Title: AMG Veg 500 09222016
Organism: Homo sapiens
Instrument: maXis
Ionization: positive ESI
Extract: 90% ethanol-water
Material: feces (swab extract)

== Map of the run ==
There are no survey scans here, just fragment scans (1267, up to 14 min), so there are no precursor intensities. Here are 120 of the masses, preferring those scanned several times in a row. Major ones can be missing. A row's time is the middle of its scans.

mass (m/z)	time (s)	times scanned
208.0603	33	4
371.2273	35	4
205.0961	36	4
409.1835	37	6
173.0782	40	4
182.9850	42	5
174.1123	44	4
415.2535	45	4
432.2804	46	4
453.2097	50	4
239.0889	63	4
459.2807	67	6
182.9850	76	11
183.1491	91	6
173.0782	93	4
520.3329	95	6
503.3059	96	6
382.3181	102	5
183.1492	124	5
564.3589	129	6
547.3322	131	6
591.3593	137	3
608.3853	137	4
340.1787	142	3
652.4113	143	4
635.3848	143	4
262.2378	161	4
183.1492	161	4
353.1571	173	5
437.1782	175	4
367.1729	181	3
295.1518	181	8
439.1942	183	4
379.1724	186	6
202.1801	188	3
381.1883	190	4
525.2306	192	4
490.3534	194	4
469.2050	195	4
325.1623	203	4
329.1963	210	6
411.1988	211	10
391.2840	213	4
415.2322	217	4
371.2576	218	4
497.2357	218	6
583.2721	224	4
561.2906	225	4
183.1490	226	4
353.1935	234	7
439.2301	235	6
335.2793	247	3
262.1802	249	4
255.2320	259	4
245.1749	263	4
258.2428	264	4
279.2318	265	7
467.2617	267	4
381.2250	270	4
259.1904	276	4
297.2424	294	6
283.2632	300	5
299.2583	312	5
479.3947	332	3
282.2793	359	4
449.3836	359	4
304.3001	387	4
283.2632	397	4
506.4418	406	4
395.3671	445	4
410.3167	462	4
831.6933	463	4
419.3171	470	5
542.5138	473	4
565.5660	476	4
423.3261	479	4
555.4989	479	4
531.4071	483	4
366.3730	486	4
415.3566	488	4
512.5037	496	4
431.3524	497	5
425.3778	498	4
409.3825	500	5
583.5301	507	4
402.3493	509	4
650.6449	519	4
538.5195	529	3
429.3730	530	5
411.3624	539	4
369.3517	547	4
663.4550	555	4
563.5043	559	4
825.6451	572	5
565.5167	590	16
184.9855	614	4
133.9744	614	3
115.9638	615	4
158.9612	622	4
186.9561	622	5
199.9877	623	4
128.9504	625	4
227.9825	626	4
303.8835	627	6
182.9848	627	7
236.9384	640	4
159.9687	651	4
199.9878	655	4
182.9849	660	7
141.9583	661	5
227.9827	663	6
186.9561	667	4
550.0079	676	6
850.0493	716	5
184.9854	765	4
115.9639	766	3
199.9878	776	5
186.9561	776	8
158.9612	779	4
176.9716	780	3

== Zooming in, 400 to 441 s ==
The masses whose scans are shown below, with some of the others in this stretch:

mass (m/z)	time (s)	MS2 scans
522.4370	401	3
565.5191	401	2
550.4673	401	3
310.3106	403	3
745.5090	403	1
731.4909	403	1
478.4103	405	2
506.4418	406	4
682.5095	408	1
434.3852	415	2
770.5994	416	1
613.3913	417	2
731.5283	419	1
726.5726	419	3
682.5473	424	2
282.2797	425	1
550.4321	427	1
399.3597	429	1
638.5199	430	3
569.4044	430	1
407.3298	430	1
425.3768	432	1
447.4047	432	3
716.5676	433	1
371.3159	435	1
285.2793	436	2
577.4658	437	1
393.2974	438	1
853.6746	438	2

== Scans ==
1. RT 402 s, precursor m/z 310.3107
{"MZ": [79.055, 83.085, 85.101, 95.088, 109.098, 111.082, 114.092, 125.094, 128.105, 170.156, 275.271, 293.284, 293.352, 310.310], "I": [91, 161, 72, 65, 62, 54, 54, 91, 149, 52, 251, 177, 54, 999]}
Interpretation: Ion formula C20H40NO+; adduct and structure open.

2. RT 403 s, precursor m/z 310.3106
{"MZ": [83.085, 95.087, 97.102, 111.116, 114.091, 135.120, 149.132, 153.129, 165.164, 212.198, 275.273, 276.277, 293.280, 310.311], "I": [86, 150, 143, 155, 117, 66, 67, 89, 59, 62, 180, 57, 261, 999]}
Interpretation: Ion formula C20H40NO+; adduct and structure open.

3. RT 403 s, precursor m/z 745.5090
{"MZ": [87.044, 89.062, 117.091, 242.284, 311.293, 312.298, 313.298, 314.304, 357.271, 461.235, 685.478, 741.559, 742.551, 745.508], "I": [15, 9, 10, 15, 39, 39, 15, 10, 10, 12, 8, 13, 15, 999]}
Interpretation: By mass alone: 117.091 C6H13O2+, 87.044 C4H7O2+.

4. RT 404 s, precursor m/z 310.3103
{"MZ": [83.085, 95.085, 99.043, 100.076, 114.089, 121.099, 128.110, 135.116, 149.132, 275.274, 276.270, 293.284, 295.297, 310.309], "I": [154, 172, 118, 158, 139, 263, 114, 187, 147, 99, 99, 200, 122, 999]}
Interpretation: Ion formula C20H40NO+; adduct and structure open.

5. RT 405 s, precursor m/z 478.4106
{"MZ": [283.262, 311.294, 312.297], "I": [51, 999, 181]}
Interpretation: Ion formula C26H56NO6+; adduct and structure open. Much of the strong signal is not assigned to this ion.

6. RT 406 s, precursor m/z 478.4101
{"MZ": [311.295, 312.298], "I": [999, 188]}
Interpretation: Ion formula C26H56NO6+; adduct and structure open. Much of the strong signal is not assigned to this ion.

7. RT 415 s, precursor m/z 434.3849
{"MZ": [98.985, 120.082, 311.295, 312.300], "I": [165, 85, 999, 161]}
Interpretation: Ion formula C24H52NO5+; adduct and structure open. Much of the strong signal is not assigned to this ion.

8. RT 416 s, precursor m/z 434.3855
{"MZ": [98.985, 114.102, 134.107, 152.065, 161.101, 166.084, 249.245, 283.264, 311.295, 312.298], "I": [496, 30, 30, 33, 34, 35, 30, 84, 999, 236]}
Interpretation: Ion formula C24H52NO5+; adduct and structure open. Much of the strong signal is not assigned to this ion.

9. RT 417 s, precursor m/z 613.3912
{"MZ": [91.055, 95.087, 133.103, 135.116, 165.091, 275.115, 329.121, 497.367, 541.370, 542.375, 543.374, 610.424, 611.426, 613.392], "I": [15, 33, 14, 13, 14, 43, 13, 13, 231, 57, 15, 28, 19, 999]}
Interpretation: By mass alone: 165.091 C10H13O2+, 135.116 C10H15+, 91.055 C7H7+.

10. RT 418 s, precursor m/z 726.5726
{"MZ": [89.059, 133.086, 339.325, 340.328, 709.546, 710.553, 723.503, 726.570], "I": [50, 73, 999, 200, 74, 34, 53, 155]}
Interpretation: C38H80NO11+; most likely C38H76O11 as [M+NH4]+. No structure assigned. (p = 0.77).
Chance of each structure for C38H76O11 [M+NH4]+:
  CCCCCCCCC=CCCCCCCCCOCCOCCOCCOCCOCCOCCOCCOCCOCCOCCO (23%)
  CCCCCCCCCCCCCCCCCCCC(=O)OCCOCCOCCOCCOCCOCCOCCOCCOCCO (in silico) (11%)
  not listed (66%)
Assigned peaks:
  339.325 C22H43O2+
  709.546 C38H77O11+

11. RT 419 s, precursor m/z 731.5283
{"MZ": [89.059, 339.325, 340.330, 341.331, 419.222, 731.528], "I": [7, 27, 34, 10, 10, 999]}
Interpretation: Comes out with scan 10, and the two masses fit one molecule, C38H76O11, as [M+NH4]+ there and [M+Na]+ here. The ion is then C38H76NaO11+.

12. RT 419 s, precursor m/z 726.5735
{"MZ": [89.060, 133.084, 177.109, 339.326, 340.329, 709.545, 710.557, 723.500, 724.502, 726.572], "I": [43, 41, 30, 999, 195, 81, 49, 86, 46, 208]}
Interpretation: C38H80NO11+; most likely C38H76O11 as [M+NH4]+. No structure assigned. (p = 0.77).
Chance of each structure for C38H76O11 [M+NH4]+:
  CCCCCCCCC=CCCCCCCCCOCCOCCOCCOCCOCCOCCOCCOCCOCCOCCO (23%)
  CCCCCCCCCCCCCCCCCCCC(=O)OCCOCCOCCOCCOCCOCCOCCOCCOCCO (in silico) (11%)
  not listed (66%)
Assigned peaks:
  339.326 C22H43O2+
  709.545 C38H77O11+
  726.572 C38H80NO11+ precursor

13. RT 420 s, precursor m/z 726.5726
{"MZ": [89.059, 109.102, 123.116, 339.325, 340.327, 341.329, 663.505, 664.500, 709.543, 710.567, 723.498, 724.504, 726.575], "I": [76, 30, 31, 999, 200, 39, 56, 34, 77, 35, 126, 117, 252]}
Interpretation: C38H80NO11+; most likely C38H76O11 as [M+NH4]+. No structure assigned. (p = 0.74).
Chance of each structure for C38H76O11 [M+NH4]+:
  CCCCCCCCC=CCCCCCCCCOCCOCCOCCOCCOCCOCCOCCOCCOCCOCCO (23%)
  CCCCCCCCCCCCCCCCCCCC(=O)OCCOCCOCCOCCOCCOCCOCCOCCOCCO (in silico) (11%)
  not listed (66%)
Assigned peaks:
  339.325 C22H43O2+
  663.505 C36H71O10+
  709.543 C38H77O11+
  726.575 C38H80NO11+ precursor

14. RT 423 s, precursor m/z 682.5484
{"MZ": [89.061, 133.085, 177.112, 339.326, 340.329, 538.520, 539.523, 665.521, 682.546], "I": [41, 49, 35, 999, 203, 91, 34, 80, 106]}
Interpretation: C36H76NO10+; most likely C36H72O10 as [M+NH4]+. No structure assigned. (p = 0.87).
Chance of each structure for C36H72O10 [M+NH4]+:
  CCCCCCCCCCCCCCCCCCCC(=O)OCCOCCOCCOCCOCCOCCOCCOCCO (in silico) (18%)
  CCCCCCCCC=CCCCCCCCCOCCOCCOCCOCCOCCOCCOCCOCCOCCO (5%)
  not listed (77%)
Assigned peaks:
  339.326 C22H43O2+
  538.520 C34H68NO3+
  665.521 C36H73O10+
  682.546 C36H76NO10+ precursor

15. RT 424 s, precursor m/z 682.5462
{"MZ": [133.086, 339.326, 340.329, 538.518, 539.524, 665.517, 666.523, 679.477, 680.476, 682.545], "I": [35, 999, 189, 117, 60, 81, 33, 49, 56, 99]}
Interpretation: C36H76NO10+; most likely C36H72O10 as [M+NH4]+. No structure assigned. This ion alone may not settle the call. (p = 0.74).
Assigned peaks:
  339.326 C22H43O2+
  538.518 C34H68NO3+
  665.517 C36H73O10+
  682.545 C36H76NO10+ precursor

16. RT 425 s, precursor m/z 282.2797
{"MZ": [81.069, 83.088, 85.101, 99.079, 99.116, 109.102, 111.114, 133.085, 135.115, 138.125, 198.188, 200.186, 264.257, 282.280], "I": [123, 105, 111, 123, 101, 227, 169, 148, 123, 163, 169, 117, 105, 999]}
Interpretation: Tentative composition C18H36NO+.

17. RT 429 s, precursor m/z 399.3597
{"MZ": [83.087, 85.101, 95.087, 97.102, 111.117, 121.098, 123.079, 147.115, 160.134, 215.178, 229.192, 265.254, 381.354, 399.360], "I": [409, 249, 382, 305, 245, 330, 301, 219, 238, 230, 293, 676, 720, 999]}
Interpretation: By mass alone: 111.117 C8H15+, 97.102 C7H13+, 85.101 C6H13+.

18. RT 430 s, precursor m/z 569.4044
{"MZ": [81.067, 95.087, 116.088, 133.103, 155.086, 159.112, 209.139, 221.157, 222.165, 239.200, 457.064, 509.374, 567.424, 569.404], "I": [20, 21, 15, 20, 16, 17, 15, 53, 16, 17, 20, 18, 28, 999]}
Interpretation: Tentative composition C30H58NaO8+. This ion alone may not settle the call.

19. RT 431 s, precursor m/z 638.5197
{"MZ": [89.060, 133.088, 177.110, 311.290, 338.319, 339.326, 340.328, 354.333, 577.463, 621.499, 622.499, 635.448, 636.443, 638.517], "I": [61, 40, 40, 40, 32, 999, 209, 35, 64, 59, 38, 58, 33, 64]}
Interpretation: C34H72NO9+; most likely C34H68O9 as [M+NH4]+. No structure assigned. (p = 0.92).
Chance of each structure for C34H68O9 [M+NH4]+:
  CCCCCCCCCCCCCCCCCCCC(=O)OCCOCCOCCOCCOCCOCCOCCO (in silico) (18%)
  CCCCCCCCC=CCCCCCCCCOCCOCCOCCOCCOCCOCCOCCOCCO (7%)
  not listed (75%)
Assigned peaks:
  339.326 C22H43O2+
  638.517 C34H72NO9+ precursor

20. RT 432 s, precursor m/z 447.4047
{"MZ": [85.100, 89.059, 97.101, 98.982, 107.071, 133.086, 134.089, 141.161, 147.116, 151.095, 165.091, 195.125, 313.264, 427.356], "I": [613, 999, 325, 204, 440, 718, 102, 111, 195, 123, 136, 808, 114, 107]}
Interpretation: C26H55O5+; most likely C26H54O5 as [M+H]+. No structure assigned. (p = 0.88).
Chance of each structure for C26H54O5 [M+H]+:
  2-[2-[2-(2-octadecoxyethoxy)ethoxy]ethoxy]ethanol, CCCCCCCCCCCCCCCCCCOCCOCCOCCOCCO (49%)
  not listed (51%)
Assigned peaks:
  85.100 C6H13+
  97.101 C7H13+
  107.071 C4H11O3+
  147.116 C11H15+

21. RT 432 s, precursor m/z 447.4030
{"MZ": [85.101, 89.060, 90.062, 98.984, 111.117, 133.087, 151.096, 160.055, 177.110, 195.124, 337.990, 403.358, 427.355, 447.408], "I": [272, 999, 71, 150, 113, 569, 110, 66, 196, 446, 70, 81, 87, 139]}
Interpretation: C26H55O5+; most likely C26H54O5 as [M+H]+. No structure assigned. A better scan would help confirm this. (p = 0.90).
Chance of each structure for C26H54O5 [M+H]+:
  2-[2-[2-(2-octadecoxyethoxy)ethoxy]ethoxy]ethanol, CCCCCCCCCCCCCCCCCCOCCOCCOCCOCCO (40%)
  not listed (60%)
Assigned peaks:
  85.101 C6H13+
  111.117 C8H15+
  151.096 C6H15O4+
  447.408 C26H55O5+ precursor

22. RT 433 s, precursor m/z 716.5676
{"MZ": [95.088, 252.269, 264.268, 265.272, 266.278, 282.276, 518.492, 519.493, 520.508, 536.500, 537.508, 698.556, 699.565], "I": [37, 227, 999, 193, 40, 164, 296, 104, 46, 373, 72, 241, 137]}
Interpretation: C40H78NO9+; most likely C40H77NO9 as [M+H]+. No structure assigned. (p = 0.98). Likely class: Sphingolipids.
Assigned peaks:
  252.269 C17H34N+
  264.268 C18H34N+
  518.492 C34H64NO2+
  520.508 C34H66NO2+
  698.556 C40H76NO8+

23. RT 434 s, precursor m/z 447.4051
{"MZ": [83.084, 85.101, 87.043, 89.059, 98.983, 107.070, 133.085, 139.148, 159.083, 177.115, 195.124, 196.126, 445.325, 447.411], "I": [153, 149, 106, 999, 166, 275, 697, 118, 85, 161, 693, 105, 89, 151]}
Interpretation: C26H55O5+; most likely C26H54O5 as [M+H]+. No structure assigned.

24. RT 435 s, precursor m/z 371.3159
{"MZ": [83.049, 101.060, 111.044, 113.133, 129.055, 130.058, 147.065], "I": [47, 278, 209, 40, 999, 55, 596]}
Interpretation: Neutral formula C22H42O4 ([M+H]+); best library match Di(2-ethylhexyl) adipate, SMILES CCCCC(CC)COC(=O)CCCCC(=O)OCC(CC)CCCC. Class: Fatty Acyls.
Assigned peaks:
  101.060 C5H9O2+
  111.044 C6H7O2+
  129.055 C6H9O3+
  147.065 C6H11O4+

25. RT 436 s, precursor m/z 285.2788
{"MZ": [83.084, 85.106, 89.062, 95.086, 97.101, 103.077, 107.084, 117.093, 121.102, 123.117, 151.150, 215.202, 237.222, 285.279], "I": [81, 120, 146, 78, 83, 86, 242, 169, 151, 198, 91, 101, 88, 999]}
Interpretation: C18H37O2+; most likely C18H36O2 as [M+H]+. No structure assigned.

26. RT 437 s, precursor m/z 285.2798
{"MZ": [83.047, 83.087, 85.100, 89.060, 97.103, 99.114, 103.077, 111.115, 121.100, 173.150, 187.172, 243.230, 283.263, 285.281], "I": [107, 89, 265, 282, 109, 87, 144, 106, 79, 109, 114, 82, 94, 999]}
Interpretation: No confident match or formula.

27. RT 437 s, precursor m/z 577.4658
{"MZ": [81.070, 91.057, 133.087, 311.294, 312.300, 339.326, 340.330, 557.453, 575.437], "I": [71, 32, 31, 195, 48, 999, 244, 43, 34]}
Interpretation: C32H65O8+; most likely C32H64O8 as [M+H]+. No structure assigned. (p = 0.73).
Chance of each structure for C32H64O8 [M+H]+:
  CCCCCCCCCCCCCCCCCCCC(=O)OCCOCCOCCOCCOCCOCCO (in silico) (21%)
  not listed (79%)
Assigned peaks:
  81.070 C6H9+
  311.294 C20H39O2+
  339.326 C22H43O2+

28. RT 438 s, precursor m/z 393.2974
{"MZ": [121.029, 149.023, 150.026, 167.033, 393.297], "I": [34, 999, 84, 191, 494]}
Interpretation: Comes out with scan 24, and together they fit one molecule, C22H42O4, as [M+H]+ there and [M+Na]+ here. So this ion is probably C22H42NaO4+.

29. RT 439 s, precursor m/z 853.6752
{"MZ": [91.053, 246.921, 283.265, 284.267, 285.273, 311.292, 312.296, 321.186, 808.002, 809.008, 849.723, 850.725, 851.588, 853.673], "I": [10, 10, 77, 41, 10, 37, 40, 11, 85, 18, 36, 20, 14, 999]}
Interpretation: Not annotated.

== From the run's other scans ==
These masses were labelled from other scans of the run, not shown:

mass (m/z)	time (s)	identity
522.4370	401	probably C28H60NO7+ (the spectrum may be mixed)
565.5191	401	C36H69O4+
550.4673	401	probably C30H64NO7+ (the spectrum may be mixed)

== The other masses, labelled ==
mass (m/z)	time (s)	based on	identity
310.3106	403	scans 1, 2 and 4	probably C20H40NO+
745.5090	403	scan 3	unlabelled
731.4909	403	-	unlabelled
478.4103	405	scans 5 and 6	probably C26H56NO6+ (the spectrum may be mixed)
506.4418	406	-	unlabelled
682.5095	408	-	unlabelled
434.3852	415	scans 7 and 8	probably C24H52NO5+ (the spectrum may be mixed)
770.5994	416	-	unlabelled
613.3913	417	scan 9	unlabelled
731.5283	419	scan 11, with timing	probably [M+Na]+ of the molecule that gives 726.5726 (C38H76O11)
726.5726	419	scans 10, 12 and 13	probably C38H76O11 [M+NH4]+
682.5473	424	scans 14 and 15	probably C36H72O10 [M+NH4]+
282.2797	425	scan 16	tentatively C18H36NO+
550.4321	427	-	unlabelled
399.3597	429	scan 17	unlabelled
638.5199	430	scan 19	probably C34H68O9 [M+NH4]+
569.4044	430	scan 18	tentatively C30H58NaO8+
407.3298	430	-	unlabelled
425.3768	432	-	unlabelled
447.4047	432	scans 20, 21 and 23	probably C26H54O5 [M+H]+
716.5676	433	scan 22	probably C40H77NO9 [M+H]+
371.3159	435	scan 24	putatively Di(2-ethylhexyl) adipate, C22H42O4 [M+H]+, usually a lab contaminant
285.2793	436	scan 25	probably C18H36O2 [M+H]+
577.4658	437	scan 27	probably C32H64O8 [M+H]+
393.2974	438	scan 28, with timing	probably [M+Na]+ of the molecule that gives 371.3159 (putatively Di(2-ethylhexyl) adipate), usually a lab contaminant
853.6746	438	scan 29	unlabelled

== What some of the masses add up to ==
- At 419 s, 2 masses probably come from one molecule, C38H76O11: 726.5726 [M+NH4]+ and 731.5283 [M+Na]+.
- At 435 s, 2 masses probably come from one molecule, putatively Di(2-ethylhexyl) adipate (C22H42O4), usually a lab contaminant: 371.3159 [M+H]+ and 393.2974 [M+Na]+.